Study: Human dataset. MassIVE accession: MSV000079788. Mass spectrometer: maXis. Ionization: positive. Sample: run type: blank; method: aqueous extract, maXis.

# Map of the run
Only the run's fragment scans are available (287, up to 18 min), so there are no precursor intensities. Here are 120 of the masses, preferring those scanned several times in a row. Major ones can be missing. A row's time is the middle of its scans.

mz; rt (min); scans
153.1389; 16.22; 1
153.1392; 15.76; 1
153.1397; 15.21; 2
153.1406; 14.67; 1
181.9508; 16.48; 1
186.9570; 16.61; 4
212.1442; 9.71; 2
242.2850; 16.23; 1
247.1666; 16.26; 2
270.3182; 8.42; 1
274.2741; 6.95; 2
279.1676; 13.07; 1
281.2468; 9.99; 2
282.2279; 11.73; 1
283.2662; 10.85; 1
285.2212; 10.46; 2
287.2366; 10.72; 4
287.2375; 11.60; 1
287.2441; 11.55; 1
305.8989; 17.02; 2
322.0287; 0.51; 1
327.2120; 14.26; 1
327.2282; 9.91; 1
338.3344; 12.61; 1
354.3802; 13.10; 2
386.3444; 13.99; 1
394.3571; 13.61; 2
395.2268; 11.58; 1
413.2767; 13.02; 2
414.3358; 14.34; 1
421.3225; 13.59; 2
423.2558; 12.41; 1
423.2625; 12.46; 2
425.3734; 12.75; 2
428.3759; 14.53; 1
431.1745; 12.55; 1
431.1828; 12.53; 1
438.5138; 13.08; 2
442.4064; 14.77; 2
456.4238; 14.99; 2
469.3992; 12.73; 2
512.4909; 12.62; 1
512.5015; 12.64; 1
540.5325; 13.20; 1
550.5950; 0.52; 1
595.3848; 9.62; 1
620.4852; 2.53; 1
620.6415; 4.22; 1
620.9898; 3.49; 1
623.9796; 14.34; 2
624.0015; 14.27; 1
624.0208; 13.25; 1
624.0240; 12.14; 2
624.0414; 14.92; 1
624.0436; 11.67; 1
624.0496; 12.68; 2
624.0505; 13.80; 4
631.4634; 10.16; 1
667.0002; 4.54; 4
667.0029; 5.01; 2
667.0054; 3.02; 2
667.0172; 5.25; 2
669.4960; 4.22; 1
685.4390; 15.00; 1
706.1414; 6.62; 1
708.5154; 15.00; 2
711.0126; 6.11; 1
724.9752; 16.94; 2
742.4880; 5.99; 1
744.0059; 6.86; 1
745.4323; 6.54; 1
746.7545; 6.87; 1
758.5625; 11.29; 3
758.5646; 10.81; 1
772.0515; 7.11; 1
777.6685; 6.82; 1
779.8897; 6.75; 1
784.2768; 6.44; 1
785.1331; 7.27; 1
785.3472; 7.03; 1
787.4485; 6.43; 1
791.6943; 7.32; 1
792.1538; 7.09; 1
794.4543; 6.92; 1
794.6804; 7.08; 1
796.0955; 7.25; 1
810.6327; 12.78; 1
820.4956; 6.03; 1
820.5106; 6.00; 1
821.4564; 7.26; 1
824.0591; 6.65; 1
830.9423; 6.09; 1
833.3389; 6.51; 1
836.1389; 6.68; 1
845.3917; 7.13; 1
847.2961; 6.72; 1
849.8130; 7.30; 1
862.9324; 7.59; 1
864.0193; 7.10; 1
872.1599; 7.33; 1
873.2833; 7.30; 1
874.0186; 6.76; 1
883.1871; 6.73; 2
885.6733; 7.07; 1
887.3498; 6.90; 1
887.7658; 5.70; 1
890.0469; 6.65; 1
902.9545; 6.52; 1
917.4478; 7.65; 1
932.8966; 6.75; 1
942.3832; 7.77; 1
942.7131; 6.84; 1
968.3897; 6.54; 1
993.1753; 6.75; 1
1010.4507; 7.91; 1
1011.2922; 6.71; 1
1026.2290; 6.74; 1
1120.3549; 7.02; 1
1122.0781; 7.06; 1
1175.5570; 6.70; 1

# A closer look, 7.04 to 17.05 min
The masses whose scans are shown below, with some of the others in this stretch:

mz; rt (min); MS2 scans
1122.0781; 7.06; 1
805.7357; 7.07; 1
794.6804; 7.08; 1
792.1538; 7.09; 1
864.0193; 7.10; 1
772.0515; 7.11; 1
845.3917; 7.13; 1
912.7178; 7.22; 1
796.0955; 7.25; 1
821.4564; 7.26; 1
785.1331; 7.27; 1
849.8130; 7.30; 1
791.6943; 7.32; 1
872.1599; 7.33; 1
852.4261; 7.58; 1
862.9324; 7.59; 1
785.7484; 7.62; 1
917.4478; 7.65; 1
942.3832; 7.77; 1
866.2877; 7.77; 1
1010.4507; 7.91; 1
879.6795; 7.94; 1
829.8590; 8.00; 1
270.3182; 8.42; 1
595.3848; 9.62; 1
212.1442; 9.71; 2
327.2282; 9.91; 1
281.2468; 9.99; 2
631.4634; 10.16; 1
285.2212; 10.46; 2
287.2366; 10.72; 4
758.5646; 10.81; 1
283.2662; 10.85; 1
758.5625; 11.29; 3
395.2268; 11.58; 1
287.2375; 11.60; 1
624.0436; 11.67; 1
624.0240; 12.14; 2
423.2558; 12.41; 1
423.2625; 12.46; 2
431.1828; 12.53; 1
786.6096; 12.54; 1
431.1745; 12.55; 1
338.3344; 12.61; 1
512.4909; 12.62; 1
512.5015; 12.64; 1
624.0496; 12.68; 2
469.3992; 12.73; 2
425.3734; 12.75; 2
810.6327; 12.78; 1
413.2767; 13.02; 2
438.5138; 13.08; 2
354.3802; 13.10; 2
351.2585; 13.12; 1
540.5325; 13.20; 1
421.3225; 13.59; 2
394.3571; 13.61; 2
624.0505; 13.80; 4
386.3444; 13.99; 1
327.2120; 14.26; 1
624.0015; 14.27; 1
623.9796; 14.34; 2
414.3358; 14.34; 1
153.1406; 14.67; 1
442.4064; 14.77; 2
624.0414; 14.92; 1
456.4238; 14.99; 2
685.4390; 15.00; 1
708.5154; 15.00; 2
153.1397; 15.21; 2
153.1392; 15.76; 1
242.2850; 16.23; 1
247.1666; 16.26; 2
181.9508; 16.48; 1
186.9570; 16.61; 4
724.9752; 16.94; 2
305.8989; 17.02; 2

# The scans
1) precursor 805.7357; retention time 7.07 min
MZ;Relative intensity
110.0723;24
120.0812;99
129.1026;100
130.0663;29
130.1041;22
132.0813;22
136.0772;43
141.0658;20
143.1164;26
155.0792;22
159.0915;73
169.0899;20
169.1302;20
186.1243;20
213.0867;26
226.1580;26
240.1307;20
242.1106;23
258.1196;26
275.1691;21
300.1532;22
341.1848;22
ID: Small ions: 132.0813 C9H10N+. No formula scored well. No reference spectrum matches.

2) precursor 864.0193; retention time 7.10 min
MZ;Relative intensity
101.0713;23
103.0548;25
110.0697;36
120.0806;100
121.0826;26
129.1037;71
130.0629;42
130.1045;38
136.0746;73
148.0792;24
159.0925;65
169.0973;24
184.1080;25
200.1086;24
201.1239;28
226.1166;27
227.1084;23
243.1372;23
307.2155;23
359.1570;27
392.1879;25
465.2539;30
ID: Small ions: 103.0548 C8H7+, 101.0713 C4H9N2O+. No formula scored well. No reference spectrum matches.

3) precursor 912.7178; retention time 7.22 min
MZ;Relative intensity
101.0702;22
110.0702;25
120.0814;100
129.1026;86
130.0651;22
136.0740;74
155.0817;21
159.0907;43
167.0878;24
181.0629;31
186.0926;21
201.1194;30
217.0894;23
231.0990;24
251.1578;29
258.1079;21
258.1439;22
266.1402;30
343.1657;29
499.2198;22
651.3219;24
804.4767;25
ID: Small ions: 130.0651 C9H8N+, 101.0702 C4H9N2O+. Often a marker: 130.0651 (indole methylene); isomers are possible. No formula scored well. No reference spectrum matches.

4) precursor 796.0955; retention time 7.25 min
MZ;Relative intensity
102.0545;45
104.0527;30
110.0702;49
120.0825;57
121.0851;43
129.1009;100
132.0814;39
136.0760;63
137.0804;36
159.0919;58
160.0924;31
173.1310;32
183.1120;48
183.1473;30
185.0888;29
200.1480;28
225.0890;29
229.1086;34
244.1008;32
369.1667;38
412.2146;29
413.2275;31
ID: Small ions: 132.0814 C9H10N+, 121.0851 C5H13O3+, 102.0545 C4H8NO2+. No formula scored well. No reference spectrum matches.

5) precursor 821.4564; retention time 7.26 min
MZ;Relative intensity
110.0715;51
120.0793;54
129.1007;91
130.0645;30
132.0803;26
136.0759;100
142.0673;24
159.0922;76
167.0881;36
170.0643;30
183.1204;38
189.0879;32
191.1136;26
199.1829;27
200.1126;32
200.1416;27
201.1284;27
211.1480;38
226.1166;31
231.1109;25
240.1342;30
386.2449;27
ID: Small ions: 132.0803 C9H10N+, 130.0645 C9H8N+. Often a marker: 130.0645 (indole methylene); isomers are possible. No formula scored well. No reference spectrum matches.

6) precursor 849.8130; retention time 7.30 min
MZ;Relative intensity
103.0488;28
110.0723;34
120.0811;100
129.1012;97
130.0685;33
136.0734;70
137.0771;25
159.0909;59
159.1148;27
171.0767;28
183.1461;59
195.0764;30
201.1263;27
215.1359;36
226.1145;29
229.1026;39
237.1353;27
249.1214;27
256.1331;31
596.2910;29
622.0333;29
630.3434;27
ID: Small ions: 103.0488 C3H7N2O2+. No formula scored well. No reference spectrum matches.

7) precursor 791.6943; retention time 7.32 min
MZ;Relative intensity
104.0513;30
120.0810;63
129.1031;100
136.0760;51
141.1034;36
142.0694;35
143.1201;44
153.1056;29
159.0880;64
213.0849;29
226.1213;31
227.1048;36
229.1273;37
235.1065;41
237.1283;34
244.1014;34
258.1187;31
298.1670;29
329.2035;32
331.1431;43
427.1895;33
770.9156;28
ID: No formula scored well. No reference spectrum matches.

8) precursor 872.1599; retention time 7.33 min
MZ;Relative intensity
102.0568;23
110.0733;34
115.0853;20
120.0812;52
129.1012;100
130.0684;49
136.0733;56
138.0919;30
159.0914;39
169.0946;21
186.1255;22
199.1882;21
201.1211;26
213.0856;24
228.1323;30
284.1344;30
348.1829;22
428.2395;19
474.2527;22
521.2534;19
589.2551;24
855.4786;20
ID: Small ions: 138.0919 C8H12NO+, 115.0853 C5H11N2O+. No formula scored well. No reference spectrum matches.

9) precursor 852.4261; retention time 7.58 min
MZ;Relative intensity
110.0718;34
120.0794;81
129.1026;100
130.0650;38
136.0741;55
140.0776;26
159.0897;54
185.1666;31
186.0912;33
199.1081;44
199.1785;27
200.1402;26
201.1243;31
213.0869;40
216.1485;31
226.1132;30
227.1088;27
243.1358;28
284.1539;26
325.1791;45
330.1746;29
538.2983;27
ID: Best ion formula, uncertain: C46H58N7O9+.
Assigned peaks:
- m/z 110.0718 C5H8N3+
- m/z 130.0650 C9H8N+
- m/z 186.0912 C12H12NO+
- m/z 199.1081 C9H15N2O3+
- m/z 201.1243 C9H17N2O3+
- m/z 216.1485 C13H18N3+
- m/z 226.1132 C5H16N5O5+
- m/z 284.1539 C8H22N5O6+
- m/z 325.1791 C21H25O3+

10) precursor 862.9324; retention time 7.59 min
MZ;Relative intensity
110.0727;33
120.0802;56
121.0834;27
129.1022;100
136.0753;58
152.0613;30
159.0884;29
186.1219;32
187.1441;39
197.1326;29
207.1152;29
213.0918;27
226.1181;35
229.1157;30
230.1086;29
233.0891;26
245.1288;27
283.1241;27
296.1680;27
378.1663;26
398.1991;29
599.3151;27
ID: No formula scored well. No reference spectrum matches.

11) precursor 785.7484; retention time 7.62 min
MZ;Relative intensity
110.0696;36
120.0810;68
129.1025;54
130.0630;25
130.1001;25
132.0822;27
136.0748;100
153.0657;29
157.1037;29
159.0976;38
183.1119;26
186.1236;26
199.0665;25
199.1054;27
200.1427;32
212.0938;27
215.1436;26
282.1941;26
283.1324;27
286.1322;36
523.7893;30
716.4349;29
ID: No formula scored well. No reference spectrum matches.

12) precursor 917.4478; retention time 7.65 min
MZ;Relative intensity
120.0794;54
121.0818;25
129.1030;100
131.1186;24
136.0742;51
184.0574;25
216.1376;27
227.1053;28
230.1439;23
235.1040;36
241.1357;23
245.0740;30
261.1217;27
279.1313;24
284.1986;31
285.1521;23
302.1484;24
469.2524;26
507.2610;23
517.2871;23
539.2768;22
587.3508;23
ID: Small ions: 131.1186 C6H15N2O+. No formula scored well. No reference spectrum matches.

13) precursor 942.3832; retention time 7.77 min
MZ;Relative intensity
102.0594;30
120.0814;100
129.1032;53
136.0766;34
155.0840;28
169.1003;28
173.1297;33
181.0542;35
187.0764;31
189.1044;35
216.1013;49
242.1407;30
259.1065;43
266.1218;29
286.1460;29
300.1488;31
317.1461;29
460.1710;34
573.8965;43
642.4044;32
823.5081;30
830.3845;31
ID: Small ions: 136.0766 C8H10NO+. Often a marker: 136.0766 (tyrosine immonium); isomers are possible. No formula scored well. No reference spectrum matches.

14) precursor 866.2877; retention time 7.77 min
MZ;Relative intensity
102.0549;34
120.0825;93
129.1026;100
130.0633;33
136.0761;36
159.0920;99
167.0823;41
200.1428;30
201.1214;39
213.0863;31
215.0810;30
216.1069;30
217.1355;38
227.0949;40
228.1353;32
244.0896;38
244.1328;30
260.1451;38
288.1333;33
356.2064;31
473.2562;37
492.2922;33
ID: Small ions: 136.0761 C8H10NO+, 102.0549 C4H8NO2+. Often a marker: 136.0761 (tyrosine immonium); isomers are possible. No formula scored well. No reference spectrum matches.

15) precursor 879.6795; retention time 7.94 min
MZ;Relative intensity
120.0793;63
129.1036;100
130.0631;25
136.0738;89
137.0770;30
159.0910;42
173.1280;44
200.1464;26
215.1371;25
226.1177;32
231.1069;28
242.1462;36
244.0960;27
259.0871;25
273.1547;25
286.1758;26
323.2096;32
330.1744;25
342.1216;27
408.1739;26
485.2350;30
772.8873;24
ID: No formula scored well. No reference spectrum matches.

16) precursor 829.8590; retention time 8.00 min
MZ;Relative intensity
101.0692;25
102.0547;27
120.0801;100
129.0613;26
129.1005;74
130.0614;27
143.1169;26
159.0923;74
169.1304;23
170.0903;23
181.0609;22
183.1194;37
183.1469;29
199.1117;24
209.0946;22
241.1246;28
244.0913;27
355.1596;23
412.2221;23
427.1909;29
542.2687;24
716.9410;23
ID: Small ions: 102.0547 C4H8NO2+. No formula scored well. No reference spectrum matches.

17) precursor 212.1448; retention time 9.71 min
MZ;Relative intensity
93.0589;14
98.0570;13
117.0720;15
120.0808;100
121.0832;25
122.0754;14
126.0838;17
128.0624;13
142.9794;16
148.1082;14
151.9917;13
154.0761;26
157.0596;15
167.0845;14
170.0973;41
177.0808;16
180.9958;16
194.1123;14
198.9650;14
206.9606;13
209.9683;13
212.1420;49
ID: Best ion formula, uncertain: C15H18N+. This scan alone may not settle the call. Some main peaks are unassigned, so the spectrum may be mixed.

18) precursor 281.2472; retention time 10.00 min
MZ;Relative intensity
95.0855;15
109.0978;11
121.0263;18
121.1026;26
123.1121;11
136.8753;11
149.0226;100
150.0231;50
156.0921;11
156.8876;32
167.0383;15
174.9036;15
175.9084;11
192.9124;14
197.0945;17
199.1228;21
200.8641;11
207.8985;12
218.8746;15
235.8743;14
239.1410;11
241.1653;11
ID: Best ion formula, uncertain: C18H33O2+. This scan alone may not settle the call. Some main peaks are unassigned, so the spectrum may be mixed.

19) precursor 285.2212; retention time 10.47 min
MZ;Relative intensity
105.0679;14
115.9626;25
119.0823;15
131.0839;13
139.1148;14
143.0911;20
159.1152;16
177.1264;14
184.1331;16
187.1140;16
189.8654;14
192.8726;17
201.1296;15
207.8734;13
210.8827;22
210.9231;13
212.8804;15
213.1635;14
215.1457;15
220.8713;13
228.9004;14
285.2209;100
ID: Best ion formula, uncertain: C20H29O+. Some main peaks are unassigned, so the spectrum may be mixed.

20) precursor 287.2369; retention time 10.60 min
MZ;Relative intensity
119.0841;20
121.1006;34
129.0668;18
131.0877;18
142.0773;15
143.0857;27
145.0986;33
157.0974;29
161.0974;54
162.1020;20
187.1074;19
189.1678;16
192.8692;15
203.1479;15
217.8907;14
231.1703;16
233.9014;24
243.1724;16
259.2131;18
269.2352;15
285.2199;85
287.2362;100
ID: The ion is C20H31O+. Some main peaks are unassigned, so the spectrum may be mixed.

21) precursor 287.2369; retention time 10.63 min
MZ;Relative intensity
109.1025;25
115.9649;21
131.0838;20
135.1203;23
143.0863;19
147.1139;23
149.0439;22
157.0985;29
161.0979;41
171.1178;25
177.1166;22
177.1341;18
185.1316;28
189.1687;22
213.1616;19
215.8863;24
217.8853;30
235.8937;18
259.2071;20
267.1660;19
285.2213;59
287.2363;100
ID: Best ion formula, uncertain: C20H31O+. Some main peaks are unassigned, so the spectrum may be mixed.

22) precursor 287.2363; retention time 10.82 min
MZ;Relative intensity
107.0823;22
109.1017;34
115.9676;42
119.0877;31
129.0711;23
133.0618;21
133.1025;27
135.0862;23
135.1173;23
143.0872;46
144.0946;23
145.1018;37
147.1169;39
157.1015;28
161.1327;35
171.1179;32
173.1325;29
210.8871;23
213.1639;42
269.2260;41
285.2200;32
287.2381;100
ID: The ion is C20H31O+.

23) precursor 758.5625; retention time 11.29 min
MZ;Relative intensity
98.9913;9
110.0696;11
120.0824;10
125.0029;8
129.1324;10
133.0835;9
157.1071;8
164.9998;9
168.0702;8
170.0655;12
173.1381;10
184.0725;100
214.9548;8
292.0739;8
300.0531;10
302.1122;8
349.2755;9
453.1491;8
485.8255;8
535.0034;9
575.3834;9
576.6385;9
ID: Tentatively the lipid PC 34:2 (C42H80NO8P, [M+H]+).
Assigned peaks:
- m/z 184.0725 C5H15NO4P+

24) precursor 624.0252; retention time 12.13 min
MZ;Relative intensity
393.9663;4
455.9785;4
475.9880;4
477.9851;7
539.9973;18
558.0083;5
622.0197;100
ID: Reads as inorganic or metal-containing ion. This scan alone may not settle the call.

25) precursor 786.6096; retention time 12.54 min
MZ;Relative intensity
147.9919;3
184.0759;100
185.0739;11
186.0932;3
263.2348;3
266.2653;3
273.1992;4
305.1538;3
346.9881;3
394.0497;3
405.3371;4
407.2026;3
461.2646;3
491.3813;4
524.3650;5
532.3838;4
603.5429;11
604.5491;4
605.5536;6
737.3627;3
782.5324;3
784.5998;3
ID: Tentatively the lipid SM 38:4;O3 (C43H81N2O7P, [M+NH4]+).
Assigned peaks:
- m/z 184.0759 C12H10NO+

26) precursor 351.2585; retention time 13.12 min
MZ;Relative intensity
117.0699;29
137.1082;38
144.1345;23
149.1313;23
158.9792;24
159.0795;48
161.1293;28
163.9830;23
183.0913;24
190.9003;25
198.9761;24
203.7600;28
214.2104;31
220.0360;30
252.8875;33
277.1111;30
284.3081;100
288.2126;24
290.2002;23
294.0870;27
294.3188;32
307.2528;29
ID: Small ions: 137.1082 C8H13N2+, 117.0699 C9H9+. No formula scored well. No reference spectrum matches.

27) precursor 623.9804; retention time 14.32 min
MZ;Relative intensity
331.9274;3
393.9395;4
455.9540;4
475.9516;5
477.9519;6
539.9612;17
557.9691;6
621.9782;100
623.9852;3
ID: Reads as inorganic or metal-containing ion.

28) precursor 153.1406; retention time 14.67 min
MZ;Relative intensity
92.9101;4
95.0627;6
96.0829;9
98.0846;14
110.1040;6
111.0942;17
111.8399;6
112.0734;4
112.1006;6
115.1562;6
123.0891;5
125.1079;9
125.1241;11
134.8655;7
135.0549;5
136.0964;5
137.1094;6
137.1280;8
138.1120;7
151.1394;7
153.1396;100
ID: Mass differences fit C3H6 to 111.0942. Small ions: 125.1079 C7H13N2+. No formula scored well. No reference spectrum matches.

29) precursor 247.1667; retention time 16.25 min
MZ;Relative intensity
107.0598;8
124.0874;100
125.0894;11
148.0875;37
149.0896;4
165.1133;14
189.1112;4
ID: Best ion formula, uncertain: C12H19N6+.
Assigned peaks:
- m/z 107.0598 C6H7N2+
- m/z 124.0874 C6H10N3+
- m/z 148.0875 C8H10N3+ (C4H9N3 lost)
- m/z 165.1133 C8H13N4+ (C4H6N2 lost)

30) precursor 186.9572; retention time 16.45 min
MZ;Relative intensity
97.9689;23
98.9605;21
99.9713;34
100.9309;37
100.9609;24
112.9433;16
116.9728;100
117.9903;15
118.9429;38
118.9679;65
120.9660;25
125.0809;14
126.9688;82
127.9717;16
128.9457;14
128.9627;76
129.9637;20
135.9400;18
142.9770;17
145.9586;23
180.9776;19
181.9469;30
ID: Reads as inorganic or metal-containing ion. This scan alone may not settle the call.

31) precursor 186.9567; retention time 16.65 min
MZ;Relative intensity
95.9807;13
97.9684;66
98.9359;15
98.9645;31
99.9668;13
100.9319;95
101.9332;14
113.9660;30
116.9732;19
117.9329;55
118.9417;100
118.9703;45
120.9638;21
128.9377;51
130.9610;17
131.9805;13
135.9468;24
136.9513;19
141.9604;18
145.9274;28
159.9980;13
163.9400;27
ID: Reads as inorganic or metal-containing ion. This scan alone may not settle the call.

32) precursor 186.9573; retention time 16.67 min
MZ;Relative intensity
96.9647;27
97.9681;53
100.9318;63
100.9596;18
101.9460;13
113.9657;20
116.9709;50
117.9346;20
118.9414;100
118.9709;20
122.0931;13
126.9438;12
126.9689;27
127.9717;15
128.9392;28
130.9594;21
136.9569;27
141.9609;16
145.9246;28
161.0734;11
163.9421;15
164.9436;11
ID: Reads as inorganic or metal-containing ion. This scan alone may not settle the call.

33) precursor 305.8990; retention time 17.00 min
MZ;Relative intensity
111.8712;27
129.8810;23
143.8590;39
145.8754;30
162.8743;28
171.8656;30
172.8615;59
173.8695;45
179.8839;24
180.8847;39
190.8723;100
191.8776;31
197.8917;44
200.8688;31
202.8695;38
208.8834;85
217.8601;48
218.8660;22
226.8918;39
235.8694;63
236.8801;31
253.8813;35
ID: Reads as inorganic or metal-containing ion.

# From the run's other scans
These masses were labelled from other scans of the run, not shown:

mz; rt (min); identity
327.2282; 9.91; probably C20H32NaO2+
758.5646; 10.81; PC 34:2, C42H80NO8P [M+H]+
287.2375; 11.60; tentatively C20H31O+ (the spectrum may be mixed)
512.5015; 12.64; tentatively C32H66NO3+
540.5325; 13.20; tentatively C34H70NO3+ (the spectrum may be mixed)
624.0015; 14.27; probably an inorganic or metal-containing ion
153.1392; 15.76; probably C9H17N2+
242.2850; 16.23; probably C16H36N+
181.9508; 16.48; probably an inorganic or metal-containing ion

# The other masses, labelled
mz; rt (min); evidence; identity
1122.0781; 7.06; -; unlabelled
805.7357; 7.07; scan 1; unlabelled
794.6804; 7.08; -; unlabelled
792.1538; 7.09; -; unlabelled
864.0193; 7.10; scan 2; unlabelled
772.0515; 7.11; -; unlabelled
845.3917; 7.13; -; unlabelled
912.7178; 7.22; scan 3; unlabelled
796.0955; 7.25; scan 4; unlabelled
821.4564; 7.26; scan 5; unlabelled
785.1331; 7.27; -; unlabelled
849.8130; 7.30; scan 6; unlabelled
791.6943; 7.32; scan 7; unlabelled
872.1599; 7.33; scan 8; unlabelled
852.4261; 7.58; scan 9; tentatively C46H58N7O9+
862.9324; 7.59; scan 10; unlabelled
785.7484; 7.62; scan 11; unlabelled
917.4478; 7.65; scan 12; unlabelled
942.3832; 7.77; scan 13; unlabelled
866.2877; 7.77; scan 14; unlabelled
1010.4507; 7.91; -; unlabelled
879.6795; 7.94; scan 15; unlabelled
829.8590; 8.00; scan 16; unlabelled
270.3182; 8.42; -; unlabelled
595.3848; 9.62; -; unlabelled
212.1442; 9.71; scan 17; tentatively C15H18N+ (the spectrum may be mixed)
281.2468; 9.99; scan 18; tentatively C18H33O2+ (the spectrum may be mixed)
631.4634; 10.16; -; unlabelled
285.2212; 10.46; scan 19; tentatively C20H29O+ (the spectrum may be mixed)
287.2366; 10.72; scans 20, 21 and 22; probably C20H31O+ (the spectrum may be mixed)
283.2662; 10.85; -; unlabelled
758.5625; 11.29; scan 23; tentatively PC 34:2, C42H80NO8P [M+H]+
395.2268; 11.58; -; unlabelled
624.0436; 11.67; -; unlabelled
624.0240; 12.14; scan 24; probably an inorganic or metal-containing ion
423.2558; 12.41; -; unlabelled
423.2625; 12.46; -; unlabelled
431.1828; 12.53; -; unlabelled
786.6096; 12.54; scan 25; tentatively SM 38:4;O3, C43H81N2O7P [M+NH4]+
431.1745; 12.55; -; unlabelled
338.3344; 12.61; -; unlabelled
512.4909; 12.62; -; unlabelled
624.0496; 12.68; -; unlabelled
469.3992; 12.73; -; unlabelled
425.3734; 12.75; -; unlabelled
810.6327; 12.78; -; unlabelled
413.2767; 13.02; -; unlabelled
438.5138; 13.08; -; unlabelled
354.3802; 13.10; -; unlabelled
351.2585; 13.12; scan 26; unlabelled
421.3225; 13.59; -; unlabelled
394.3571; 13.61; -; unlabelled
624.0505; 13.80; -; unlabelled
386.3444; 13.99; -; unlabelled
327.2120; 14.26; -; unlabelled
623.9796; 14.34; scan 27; probably an inorganic or metal-containing ion
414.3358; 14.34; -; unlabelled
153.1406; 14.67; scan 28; unlabelled
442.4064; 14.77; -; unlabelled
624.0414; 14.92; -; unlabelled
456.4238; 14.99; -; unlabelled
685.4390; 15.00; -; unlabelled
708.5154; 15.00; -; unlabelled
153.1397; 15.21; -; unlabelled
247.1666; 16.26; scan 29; tentatively C12H19N6+
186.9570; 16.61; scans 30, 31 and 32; probably an inorganic or metal-containing ion
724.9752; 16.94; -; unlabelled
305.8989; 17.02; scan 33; probably an inorganic or metal-containing ion